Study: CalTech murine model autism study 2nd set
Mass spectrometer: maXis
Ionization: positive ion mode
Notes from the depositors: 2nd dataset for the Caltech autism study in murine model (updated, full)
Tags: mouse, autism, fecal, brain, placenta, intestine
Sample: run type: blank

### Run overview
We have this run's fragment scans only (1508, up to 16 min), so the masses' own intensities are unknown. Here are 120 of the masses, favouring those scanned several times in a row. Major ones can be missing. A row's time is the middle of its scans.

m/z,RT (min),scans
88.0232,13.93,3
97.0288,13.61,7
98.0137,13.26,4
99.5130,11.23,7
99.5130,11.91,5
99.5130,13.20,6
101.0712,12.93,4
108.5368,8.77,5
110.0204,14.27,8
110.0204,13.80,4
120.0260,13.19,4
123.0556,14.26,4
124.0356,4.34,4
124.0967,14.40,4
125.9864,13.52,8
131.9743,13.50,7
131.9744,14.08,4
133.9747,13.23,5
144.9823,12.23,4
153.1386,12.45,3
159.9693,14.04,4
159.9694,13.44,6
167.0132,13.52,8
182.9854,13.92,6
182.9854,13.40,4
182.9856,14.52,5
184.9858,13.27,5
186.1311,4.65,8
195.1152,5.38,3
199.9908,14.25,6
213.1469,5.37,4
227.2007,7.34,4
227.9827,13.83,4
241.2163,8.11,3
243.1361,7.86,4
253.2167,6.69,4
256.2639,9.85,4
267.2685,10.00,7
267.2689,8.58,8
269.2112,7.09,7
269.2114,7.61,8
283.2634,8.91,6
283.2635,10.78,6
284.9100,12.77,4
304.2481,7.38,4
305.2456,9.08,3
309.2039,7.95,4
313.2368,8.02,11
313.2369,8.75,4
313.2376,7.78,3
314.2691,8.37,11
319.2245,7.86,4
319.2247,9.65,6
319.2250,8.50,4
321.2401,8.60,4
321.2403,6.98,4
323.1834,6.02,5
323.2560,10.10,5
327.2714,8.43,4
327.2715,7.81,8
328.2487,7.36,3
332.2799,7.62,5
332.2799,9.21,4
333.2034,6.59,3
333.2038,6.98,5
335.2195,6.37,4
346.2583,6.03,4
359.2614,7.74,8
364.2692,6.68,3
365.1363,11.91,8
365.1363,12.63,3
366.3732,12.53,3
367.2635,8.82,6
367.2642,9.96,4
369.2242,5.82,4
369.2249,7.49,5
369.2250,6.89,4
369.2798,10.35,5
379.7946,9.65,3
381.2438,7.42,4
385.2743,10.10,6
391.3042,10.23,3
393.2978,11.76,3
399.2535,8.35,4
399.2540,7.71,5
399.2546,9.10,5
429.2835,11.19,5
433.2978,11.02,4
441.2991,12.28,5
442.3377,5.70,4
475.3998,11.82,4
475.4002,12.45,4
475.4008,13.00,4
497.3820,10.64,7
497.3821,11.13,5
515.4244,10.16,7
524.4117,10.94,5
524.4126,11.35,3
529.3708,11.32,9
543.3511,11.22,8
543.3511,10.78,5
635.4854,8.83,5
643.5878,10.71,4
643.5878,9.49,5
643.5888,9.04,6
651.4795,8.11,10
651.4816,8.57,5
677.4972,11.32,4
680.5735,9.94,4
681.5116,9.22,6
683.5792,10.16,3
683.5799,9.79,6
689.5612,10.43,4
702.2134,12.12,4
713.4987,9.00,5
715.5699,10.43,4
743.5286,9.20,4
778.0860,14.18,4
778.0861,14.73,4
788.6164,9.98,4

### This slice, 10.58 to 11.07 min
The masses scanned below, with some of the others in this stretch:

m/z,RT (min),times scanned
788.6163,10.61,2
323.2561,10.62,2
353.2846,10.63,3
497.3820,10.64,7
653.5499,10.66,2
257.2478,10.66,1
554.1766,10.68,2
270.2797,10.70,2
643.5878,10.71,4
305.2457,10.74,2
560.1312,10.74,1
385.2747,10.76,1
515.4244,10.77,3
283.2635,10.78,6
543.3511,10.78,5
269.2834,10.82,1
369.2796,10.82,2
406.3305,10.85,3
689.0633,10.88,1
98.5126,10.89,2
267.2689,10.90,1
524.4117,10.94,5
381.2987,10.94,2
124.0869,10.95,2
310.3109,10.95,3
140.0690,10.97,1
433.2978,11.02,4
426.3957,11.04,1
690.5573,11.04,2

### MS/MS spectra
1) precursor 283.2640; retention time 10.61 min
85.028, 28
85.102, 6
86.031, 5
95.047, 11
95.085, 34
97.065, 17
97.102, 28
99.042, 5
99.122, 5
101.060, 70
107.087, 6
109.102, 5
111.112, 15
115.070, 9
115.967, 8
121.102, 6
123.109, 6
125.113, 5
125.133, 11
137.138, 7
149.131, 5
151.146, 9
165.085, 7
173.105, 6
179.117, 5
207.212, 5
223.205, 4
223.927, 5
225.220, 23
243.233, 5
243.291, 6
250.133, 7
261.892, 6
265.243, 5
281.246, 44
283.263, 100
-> Ion formula C18H35O2+; adduct and structure open. (p = 0.93).
Fragment ions:
- 85.028 = C4H5O2+ loss of C14H30
- 85.102 = C6H13+ loss of C12H22O2
- 95.085 = C7H11+ loss of C11H24O2
- 97.065 = C6H9O+ loss of C12H26O
- 97.102 = C7H13+ loss of C11H22O2
- 101.060 = C5H9O2+ loss of C13H26
- 107.087 = C8H11+
- 109.102 = C8H13+ loss of C10H22O2
- 121.102 = C9H13+
- 125.133 = C9H17+ loss of C9H18O2
- 149.131 = C11H17+
- 207.212 = C15H27+ loss of C3H8O2
- 223.205 = C15H27O+ loss of C3H8O
- 243.233 = C15H31O2+ loss of C3H4
- 283.263 = C18H35O2+ (precursor)

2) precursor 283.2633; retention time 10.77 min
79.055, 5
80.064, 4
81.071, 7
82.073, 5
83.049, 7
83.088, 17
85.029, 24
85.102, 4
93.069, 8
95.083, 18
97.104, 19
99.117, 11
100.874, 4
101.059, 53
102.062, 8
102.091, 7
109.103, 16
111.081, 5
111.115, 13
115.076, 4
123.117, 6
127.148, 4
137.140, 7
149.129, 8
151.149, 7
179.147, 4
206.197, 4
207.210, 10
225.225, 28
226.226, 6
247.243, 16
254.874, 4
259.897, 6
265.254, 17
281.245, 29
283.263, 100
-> Ion formula C18H35O2+; adduct and structure open.

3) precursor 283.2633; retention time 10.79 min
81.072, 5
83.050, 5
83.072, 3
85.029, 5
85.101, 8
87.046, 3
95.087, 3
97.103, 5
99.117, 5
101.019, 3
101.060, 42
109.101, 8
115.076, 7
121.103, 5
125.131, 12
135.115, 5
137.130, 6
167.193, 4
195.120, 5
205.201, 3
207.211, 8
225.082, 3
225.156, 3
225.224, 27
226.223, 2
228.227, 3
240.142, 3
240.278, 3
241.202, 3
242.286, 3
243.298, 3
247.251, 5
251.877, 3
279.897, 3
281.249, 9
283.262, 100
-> Ion formula C18H35O2+; adduct and structure open. (p = 0.96).
Fragment ions:
- 83.050 = C5H7O+
- 85.029 = C4H5O2+ loss of C14H30
- 85.101 = C6H13+ loss of C12H22O2
- 95.087 = C7H11+ loss of C11H24O2
- 97.103 = C7H13+ loss of C11H22O2
- 99.117 = C7H15+ loss of C11H20O2
- 101.060 = C5H9O2+ loss of C13H26
- 109.101 = C8H13+ loss of C10H22O2
- 115.076 = C6H11O2+ loss of C12H24
- 207.211 = C15H27+ loss of C3H8O2
- 283.262 = C18H35O2+ (precursor)
Structure candidates for C18H34O2 [M+H]+, most likely first:
- 5-tetradecyloxolan-2-one, CCCCCCCCCCCCCCC1CCC(=O)O1, p=0.04
- 11E-Hexadecenyl acetate, CCCCC=CCCCCCCCCCCOC(C)=O, p=0.04
- tridecan-4-yl 3-methylbut-2-enoate, CCCCCCCCCC(CCC)OC(=O)C=C(C)C, p=0.03
- none of these, p=0.89

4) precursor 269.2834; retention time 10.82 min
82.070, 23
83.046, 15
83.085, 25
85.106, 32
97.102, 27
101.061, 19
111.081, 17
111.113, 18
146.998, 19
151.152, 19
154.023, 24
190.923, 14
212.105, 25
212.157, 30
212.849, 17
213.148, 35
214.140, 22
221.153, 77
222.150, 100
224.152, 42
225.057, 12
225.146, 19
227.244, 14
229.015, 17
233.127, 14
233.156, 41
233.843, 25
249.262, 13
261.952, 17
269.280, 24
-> Best ion formula, uncertain: C18H37O+. Much of the strong signal is not assigned to this ion.

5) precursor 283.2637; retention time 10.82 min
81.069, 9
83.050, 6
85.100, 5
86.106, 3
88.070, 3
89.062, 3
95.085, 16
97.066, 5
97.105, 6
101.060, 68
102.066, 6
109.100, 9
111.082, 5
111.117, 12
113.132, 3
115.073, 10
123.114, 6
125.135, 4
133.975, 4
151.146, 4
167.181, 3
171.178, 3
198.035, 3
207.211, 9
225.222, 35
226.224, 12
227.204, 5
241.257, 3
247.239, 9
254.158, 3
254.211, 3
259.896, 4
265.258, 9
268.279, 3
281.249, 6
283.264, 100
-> Ion formula C18H35O2+; adduct and structure open. (p = 1.00).
Fragment ions:
- 81.069 = C6H9+
- 83.050 = C5H7O+
- 85.100 = C6H13+ loss of C12H22O2
- 95.085 = C7H11+ loss of C11H24O2
- 97.066 = C6H9O+ loss of C12H26O
- 101.060 = C5H9O2+ loss of C13H26
- 111.117 = C8H15+ loss of C10H20O2
- 113.132 = C8H17+ loss of C10H18O2
- 167.181 = C12H23+ loss of C6H12O2
- 207.211 = C15H27+ loss of C3H8O2
- 225.222 = C15H29O+ loss of C3H6O
- 283.264 = C18H35O2+ (precursor)

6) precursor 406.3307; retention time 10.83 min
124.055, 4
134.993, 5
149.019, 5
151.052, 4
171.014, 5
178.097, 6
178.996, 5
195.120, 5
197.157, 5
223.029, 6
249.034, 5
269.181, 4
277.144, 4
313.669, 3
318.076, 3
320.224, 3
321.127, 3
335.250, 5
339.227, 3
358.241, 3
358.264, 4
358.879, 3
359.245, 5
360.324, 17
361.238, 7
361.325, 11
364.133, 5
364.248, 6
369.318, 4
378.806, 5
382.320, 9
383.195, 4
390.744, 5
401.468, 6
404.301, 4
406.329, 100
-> Best ion formula, uncertain: C25H44NO3+. A better scan would help confirm this.

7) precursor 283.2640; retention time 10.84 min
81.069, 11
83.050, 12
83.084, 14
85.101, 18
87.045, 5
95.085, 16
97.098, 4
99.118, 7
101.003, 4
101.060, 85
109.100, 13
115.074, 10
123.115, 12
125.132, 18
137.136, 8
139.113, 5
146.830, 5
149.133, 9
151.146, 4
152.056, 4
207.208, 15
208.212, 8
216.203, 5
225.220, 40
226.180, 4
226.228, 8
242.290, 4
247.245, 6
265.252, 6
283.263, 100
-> Ion formula C18H35O2+; adduct and structure open. (p = 0.98).
Fragment ions:
- 81.069 = C6H9+
- 83.050 = C5H7O+
- 85.101 = C6H13+ loss of C12H22O2
- 87.045 = C4H7O2+ loss of C14H28
- 95.085 = C7H11+ loss of C11H24O2
- 99.118 = C7H15+ loss of C11H20O2
- 101.060 = C5H9O2+ loss of C13H26
- 109.100 = C8H13+ loss of C10H22O2
- 115.074 = C6H11O2+ loss of C12H24
- 125.132 = C9H17+ loss of C9H18O2
- 149.133 = C11H17+
- 225.220 = C15H29O+ loss of C3H6O
- 265.252 = C18H33O+ loss of H2O
- 283.263 = C18H35O2+ (precursor)

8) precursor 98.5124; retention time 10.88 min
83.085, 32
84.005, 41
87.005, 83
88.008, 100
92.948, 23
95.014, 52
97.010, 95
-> Unassigned.

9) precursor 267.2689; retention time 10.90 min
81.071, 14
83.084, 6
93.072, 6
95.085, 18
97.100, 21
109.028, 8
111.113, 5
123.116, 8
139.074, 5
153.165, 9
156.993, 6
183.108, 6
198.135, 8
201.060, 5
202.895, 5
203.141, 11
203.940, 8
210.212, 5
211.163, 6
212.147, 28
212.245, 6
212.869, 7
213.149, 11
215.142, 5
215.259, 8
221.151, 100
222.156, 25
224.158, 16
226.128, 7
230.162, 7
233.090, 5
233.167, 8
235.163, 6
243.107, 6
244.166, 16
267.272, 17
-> Best ion formula, uncertain: C18H35O+. Much of the strong signal is not assigned to this ion.

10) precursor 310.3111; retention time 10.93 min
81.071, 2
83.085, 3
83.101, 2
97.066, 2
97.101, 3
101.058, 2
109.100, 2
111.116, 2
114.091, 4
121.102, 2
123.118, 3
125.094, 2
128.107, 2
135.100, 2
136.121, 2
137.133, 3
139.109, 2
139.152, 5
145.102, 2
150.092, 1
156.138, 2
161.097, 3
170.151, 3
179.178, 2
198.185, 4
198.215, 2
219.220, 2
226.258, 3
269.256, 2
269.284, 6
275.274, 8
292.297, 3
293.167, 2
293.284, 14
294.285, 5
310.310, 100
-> Ion formula C20H40NO+; adduct and structure open. (p = 0.99).
Fragment ions:
- 81.071 = C6H9+
- 83.085 = C6H11+
- 97.101 = C7H13+
- 109.100 = C8H13+
- 111.116 = C8H15+ loss of C12H25NO
- 114.091 = C6H12NO+ loss of C14H28
- 121.102 = C9H13+
- 123.118 = C9H15+ loss of C11H25NO
- 128.107 = C7H14NO+ loss of C13H26
- 137.133 = C10H17+ loss of C10H23NO
- 156.138 = C9H18NO+ loss of C11H22
- 179.178 = C13H23+ loss of C7H17NO
- 198.185 = C12H24NO+ loss of C8H16
- 269.284 = C18H37O+ loss of C2H3N
- 275.274 = C20H35+ loss of H2O + NH3
- 293.284 = C20H37O+ loss of NH3
- 310.310 = C20H40NO+ (precursor)

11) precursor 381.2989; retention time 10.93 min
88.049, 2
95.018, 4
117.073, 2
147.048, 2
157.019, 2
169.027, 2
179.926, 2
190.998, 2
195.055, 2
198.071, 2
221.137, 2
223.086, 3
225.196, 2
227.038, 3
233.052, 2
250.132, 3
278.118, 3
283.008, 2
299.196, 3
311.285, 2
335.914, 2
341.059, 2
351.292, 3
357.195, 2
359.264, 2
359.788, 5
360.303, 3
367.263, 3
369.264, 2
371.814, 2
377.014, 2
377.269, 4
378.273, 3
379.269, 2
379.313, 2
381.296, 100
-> Ion formula C21H42NaO4+; adduct and structure open. This ion alone may not settle the call.

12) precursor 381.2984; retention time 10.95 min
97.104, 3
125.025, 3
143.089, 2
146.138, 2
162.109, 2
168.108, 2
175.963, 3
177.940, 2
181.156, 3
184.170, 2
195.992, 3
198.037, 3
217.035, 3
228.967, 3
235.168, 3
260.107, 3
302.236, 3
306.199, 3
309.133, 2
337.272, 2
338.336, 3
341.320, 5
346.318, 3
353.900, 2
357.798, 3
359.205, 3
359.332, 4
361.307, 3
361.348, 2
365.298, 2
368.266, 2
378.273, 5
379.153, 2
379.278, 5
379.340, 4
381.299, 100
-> Ion formula C21H42NaO4+; adduct and structure open. This ion alone may not settle the call.

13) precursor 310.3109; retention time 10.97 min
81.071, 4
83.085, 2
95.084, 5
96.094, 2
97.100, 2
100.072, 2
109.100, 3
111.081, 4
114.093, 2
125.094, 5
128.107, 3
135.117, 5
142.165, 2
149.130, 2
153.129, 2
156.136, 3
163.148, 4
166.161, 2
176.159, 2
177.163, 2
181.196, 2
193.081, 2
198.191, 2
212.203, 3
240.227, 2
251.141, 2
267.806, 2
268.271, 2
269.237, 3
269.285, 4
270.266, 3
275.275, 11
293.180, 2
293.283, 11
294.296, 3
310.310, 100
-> Ion formula C20H40NO+; adduct and structure open.

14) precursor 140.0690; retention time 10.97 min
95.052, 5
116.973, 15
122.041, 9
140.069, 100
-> Best ion formula, uncertain: C5H11NNaO2+. This ion alone may not settle the call.

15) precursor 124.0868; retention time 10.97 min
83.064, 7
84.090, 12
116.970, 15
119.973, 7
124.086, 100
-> Best ion formula, uncertain: C6H10N3+. A better scan would help confirm this.

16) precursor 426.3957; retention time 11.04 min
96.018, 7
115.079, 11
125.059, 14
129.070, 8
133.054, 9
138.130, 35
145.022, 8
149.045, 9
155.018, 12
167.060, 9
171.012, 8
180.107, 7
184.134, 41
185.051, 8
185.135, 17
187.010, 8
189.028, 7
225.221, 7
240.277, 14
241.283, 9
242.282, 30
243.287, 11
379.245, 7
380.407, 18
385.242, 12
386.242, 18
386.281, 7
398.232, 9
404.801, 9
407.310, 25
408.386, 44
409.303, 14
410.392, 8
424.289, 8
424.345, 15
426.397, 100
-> Best ion formula, uncertain: C26H52NO3+.

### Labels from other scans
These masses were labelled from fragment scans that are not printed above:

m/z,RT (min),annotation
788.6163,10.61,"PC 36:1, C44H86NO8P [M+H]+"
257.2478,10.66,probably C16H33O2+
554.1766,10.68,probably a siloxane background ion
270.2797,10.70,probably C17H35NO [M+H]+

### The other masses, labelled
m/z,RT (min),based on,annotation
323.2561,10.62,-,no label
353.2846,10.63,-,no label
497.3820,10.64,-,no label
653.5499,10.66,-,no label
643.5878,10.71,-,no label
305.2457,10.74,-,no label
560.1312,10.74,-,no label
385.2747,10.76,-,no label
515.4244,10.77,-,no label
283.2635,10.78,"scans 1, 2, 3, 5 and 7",C18H35O2+
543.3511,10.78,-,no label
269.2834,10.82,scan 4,tentatively C18H37O+ (the spectrum may be mixed)
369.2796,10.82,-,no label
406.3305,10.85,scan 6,tentatively C25H44NO3+
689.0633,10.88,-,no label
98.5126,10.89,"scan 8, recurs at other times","no label (perhaps background, or a peak's tail)"
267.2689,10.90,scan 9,tentatively C18H35O+ (the spectrum may be mixed)
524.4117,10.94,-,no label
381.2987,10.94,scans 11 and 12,probably C21H42NaO4+
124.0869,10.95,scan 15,tentatively C6H10N3+
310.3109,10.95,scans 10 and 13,C20H40NO+
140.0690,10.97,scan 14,tentatively C5H11NNaO2+
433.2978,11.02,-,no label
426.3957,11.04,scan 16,tentatively C26H52NO3+
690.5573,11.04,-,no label